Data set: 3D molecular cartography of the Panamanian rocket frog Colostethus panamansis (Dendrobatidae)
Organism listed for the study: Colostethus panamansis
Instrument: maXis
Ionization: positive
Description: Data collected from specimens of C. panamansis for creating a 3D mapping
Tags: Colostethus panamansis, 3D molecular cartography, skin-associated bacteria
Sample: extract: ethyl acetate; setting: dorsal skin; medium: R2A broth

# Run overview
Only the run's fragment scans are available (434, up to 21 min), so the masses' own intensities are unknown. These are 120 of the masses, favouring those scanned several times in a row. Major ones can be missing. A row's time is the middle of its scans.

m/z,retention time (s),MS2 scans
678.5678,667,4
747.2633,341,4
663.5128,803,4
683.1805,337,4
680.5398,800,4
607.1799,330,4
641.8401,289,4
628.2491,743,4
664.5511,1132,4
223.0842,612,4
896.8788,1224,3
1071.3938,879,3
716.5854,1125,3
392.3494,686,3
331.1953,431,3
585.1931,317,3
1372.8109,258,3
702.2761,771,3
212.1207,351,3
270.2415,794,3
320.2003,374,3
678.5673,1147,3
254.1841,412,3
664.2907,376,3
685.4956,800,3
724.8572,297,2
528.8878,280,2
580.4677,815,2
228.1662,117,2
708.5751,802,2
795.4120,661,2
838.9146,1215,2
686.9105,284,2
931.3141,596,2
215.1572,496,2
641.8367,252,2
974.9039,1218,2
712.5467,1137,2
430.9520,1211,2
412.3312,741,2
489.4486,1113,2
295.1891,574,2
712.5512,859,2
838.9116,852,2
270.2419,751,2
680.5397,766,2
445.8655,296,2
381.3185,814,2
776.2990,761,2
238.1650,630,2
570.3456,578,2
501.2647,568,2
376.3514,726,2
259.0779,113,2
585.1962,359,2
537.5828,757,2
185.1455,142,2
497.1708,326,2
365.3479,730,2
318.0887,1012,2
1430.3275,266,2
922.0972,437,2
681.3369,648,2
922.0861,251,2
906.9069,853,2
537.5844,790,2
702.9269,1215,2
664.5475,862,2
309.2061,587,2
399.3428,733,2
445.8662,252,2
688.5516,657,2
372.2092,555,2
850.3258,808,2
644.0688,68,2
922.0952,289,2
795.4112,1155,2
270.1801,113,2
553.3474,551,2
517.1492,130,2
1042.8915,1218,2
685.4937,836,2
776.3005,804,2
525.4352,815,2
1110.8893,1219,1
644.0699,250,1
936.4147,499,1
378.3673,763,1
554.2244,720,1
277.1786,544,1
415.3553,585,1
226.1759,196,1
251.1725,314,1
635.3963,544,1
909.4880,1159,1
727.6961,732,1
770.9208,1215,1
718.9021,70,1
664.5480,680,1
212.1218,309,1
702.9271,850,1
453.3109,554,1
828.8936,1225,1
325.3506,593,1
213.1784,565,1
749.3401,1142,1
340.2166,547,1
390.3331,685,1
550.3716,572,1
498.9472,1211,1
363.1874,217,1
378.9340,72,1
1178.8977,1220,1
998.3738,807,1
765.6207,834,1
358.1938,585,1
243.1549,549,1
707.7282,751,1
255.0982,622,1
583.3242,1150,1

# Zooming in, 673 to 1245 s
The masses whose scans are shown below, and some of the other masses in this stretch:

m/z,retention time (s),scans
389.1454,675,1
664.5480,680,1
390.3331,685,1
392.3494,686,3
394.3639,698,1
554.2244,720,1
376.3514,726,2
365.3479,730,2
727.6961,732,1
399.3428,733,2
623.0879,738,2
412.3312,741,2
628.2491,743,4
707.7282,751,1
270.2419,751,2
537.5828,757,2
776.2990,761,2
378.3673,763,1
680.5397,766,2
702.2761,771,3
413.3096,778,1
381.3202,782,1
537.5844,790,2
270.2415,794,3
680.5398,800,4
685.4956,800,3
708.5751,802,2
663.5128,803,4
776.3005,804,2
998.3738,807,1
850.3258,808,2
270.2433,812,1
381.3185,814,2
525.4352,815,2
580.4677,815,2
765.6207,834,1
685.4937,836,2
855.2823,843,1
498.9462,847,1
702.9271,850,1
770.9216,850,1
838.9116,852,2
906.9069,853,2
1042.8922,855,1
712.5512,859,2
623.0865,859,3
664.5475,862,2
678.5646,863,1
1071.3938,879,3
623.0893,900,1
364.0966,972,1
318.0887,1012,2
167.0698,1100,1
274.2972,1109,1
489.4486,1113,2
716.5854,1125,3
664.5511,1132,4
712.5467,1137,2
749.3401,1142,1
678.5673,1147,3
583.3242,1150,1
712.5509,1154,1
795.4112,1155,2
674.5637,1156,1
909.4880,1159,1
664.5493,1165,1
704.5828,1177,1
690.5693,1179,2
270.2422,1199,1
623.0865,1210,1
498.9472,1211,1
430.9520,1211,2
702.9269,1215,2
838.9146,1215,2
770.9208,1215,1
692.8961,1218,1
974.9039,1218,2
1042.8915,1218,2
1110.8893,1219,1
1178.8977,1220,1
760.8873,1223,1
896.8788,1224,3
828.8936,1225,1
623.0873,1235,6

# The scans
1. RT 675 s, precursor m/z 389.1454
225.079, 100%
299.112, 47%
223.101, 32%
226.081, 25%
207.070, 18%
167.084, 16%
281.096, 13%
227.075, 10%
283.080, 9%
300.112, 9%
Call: Candidate ion formulas, none certain: C21H26ClN2OS+ 0.15. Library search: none.

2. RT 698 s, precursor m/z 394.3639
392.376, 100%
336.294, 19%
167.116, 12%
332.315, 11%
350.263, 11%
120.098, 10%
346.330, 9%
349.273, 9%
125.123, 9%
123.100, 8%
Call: No formula scored well. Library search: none.

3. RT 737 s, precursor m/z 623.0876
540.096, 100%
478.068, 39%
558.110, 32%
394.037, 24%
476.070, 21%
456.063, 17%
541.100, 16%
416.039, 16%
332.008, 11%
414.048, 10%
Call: Candidate ion formulas, none certain: C18H29N2O18P2+ 0.10. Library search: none.

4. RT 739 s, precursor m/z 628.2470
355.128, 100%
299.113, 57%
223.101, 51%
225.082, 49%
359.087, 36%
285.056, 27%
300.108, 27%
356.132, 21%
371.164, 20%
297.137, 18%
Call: Reads as siloxane background ion. This scan alone may not settle the call. Confidence 0.93.

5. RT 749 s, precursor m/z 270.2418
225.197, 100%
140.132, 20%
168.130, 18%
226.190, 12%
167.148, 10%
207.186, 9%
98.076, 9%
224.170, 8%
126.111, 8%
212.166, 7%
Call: Ion formula probably C16H32NO2+. This scan alone may not settle the call. Much of the strong signal is not assigned to this ion.

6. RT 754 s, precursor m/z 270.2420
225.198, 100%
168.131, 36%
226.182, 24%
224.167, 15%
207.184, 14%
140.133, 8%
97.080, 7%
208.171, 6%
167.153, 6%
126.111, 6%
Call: Ion formula probably C16H32NO2+. This scan alone may not settle the call. Much of the strong signal is not assigned to this ion.

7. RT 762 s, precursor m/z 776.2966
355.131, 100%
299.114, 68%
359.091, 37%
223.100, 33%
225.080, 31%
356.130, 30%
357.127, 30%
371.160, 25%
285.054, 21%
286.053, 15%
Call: Reads as siloxane background ion. This scan alone may not settle the call. Confidence 0.74.

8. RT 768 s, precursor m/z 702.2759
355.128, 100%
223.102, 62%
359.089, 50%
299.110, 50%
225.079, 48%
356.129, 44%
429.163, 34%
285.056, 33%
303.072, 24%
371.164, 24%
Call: Reads as siloxane background ion. This scan alone may not settle the call. Confidence 0.74.

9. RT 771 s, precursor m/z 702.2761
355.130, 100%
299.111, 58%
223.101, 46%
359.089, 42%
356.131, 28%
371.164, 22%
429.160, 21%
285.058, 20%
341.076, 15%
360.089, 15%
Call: Reads as siloxane background ion. This scan alone may not settle the call. Confidence 0.80.

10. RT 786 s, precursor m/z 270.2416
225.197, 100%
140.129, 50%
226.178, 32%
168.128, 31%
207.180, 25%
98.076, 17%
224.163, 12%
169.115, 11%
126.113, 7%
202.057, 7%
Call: Ion formula probably C16H32NO2+. This scan alone may not settle the call. Much of the strong signal is not assigned to this ion.

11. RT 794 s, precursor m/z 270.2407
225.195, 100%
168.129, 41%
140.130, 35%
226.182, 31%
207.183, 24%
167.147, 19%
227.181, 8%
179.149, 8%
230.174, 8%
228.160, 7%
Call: Ion formula probably C16H32NO2+. This scan alone may not settle the call. Much of the strong signal is not assigned to this ion.

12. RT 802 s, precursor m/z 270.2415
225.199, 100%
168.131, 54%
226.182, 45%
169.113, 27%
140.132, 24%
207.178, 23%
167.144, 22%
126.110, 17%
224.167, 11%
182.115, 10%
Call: Ion formula probably C16H32NO2+. This scan alone may not settle the call. Much of the strong signal is not assigned to this ion.

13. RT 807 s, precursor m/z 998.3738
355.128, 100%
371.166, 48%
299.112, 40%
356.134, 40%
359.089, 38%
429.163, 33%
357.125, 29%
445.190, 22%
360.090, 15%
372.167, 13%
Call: Reads as siloxane background ion. This scan alone may not settle the call. Confidence 0.87.

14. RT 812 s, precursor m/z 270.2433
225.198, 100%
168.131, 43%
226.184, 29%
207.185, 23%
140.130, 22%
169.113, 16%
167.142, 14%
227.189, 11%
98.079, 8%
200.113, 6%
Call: Ion formula probably C16H32NO2+. This scan alone may not settle the call. Much of the strong signal is not assigned to this ion.

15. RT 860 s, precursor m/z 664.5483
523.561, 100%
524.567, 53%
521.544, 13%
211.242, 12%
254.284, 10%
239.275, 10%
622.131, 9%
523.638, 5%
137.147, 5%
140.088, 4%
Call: Candidate ion formulas, none certain: C35H74N3O8+ 0.09. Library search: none.

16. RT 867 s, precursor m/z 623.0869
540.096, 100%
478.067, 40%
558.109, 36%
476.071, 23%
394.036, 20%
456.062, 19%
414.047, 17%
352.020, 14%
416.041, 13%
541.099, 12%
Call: Candidate ion formulas, none certain: C18H29N2O18P2+ 0.09. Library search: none.

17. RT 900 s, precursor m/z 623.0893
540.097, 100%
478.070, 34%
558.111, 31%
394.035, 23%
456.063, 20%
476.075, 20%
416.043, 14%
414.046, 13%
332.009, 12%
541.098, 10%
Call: Candidate ion formulas, none certain: C18H29N2O18P2+ 0.10. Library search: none.

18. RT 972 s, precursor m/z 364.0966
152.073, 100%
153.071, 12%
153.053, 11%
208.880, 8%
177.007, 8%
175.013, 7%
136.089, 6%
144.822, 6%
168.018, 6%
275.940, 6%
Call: Candidate ion formulas, none certain: C16H18N3O5S+ 0.29. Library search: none.

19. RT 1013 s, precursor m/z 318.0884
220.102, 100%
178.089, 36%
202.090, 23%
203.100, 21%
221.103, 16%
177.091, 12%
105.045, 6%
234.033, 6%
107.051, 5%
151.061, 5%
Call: Candidate ion formulas, none certain: C11H22NNaO4PS+ 0.63. If right, neutral C11H22NO4PS, [M+Na]+. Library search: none.

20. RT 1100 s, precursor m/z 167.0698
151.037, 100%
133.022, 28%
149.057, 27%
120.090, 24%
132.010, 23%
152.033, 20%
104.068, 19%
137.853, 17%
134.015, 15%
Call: Ion formula probably C9H11O3+. Much of the strong signal is not assigned to this ion.

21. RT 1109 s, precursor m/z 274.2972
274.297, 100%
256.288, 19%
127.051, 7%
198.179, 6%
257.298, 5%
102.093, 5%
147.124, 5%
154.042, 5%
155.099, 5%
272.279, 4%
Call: Losses from the precursor: H2O to 256.288. No formula scored well. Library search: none.

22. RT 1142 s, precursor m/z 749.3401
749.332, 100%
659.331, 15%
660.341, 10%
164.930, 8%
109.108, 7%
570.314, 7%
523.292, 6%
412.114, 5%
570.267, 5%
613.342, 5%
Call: Candidate ion formulas, none certain: C40H53N4O6S2+ 0.17. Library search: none.

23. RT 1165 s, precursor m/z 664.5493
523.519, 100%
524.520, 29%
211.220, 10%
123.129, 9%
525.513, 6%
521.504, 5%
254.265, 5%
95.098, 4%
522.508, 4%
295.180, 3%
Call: Candidate ion formulas, none certain: C40H74NO6+ 0.24. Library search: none.

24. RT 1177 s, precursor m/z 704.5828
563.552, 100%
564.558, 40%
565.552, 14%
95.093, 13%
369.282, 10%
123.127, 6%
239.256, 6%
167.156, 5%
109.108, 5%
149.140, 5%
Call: Ion formula probably C43H78NO6+. Confidence 0.55.
Annotated peaks: 565.552: C37H73O3+ | 563.552: C41H71+ | 369.282: C25H37O2+

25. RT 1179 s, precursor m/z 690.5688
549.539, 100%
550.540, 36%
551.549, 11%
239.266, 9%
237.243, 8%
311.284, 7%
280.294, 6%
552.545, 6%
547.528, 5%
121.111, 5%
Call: Candidate ion formulas, none certain: C42H76NO6+ 0.29. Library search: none.

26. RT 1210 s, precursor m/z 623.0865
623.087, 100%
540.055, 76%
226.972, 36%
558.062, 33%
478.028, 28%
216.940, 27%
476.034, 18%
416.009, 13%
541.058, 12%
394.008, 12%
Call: Candidate ion formulas, none certain: C18H29N2O18P2+ 0.09. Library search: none.

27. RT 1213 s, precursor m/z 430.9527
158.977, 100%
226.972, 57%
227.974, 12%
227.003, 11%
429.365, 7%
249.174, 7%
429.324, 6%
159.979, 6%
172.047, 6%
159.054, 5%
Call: Reads as inorganic or metal-containing ion. This scan alone may not settle the call. Confidence 0.67.

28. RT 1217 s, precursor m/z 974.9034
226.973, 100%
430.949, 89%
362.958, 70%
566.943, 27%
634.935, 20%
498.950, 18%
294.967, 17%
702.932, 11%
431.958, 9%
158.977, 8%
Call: Ion formula probably C62H120NO6+. This scan alone may not settle the call. Much of the strong signal is not assigned to this ion.

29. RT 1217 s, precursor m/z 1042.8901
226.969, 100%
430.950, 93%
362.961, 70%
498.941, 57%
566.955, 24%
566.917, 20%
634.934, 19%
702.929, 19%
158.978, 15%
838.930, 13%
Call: Ion formula probably C63H121NNaO8+. Another ion of the same compound would help confirm this. Much of the strong signal is not assigned to this ion.

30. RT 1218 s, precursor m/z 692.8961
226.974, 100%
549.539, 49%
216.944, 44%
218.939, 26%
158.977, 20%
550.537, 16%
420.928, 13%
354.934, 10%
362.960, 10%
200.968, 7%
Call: Reads as inorganic or metal-containing ion. Confidence 0.80.

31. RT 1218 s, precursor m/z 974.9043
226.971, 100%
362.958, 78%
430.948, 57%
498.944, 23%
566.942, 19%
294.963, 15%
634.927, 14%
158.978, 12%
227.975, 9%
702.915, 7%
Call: Ion formula probably C62H120NO6+. This scan alone may not settle the call. Much of the strong signal is not assigned to this ion.

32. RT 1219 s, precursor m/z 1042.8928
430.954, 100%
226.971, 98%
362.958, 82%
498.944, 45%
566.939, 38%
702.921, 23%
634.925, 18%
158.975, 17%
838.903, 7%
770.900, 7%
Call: Ion formula probably C63H121NNaO8+. Another ion of the same compound would help confirm this. Much of the strong signal is not assigned to this ion.

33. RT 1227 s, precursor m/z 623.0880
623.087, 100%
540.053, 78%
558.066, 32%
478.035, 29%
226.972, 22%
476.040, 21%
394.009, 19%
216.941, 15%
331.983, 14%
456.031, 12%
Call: Candidate ion formulas, none certain: C18H29N2O18P2+ 0.20. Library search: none.

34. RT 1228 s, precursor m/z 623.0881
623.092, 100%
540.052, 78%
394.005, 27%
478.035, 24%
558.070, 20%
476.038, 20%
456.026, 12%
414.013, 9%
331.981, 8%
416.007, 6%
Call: Candidate ion formulas, none certain: C18H29N2O18P2+ 0.21. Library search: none.

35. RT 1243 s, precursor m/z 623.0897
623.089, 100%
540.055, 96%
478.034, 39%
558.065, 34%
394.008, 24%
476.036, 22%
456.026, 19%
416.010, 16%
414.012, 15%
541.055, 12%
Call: Candidate ion formulas, none certain: C18H29N2O18P2+ 0.18. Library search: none.

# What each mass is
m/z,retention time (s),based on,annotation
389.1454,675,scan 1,unassigned
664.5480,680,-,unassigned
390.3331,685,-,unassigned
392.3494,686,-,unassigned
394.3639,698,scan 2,unassigned
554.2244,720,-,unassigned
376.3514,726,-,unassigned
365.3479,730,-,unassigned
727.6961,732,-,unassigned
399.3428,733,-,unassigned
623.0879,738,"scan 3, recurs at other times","unassigned (perhaps background, or a peak's tail)"
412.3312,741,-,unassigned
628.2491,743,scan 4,probably a siloxane background ion
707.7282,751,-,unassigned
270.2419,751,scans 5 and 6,tentatively C16H32NO2+ (the spectrum may be mixed)
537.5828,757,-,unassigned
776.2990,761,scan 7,probably a siloxane background ion
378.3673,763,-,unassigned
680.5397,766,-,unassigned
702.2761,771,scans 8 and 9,probably a siloxane background ion
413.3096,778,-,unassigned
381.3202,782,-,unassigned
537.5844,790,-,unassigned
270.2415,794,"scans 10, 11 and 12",tentatively C16H32NO2+ (the spectrum may be mixed)
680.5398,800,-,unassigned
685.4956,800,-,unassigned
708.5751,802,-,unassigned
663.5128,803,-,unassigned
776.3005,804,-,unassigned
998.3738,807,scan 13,probably a siloxane background ion
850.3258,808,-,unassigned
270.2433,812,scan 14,tentatively C16H32NO2+ (the spectrum may be mixed)
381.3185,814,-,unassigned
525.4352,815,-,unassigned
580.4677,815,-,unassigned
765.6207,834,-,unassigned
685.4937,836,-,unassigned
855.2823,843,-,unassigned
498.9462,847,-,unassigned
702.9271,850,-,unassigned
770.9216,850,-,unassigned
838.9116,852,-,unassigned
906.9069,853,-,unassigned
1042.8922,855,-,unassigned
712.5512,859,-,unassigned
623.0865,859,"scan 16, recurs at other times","unassigned (perhaps background, or a peak's tail)"
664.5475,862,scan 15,unassigned
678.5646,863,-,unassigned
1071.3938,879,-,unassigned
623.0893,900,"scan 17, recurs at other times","unassigned (perhaps background, or a peak's tail)"
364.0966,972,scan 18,unassigned
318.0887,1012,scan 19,unassigned
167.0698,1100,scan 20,tentatively C9H11O3+ (the spectrum may be mixed)
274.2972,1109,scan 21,unassigned
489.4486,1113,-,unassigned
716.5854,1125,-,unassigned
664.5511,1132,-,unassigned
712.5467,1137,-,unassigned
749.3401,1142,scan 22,unassigned
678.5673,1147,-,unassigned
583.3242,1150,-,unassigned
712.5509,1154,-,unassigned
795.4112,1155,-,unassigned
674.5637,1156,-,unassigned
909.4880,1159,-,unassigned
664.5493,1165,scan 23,unassigned
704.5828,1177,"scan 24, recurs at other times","tentatively C43H78NO6+ (perhaps background, or a peak's tail)"
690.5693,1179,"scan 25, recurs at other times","unassigned (perhaps background, or a peak's tail)"
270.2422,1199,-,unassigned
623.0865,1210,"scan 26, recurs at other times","unassigned (perhaps background, or a peak's tail)"
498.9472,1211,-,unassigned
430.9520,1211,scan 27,probably an inorganic or metal-containing ion
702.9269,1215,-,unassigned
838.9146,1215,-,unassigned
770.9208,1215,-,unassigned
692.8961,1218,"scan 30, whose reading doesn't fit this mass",unassigned
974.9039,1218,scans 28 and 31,tentatively C62H120NO6+ (the spectrum may be mixed)
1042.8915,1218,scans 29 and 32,tentatively C63H121NNaO8+ (the spectrum may be mixed)
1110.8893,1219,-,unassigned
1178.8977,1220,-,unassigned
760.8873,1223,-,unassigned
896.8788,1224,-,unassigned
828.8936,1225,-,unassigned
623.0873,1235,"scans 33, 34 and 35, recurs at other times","unassigned (perhaps background, or a peak's tail)"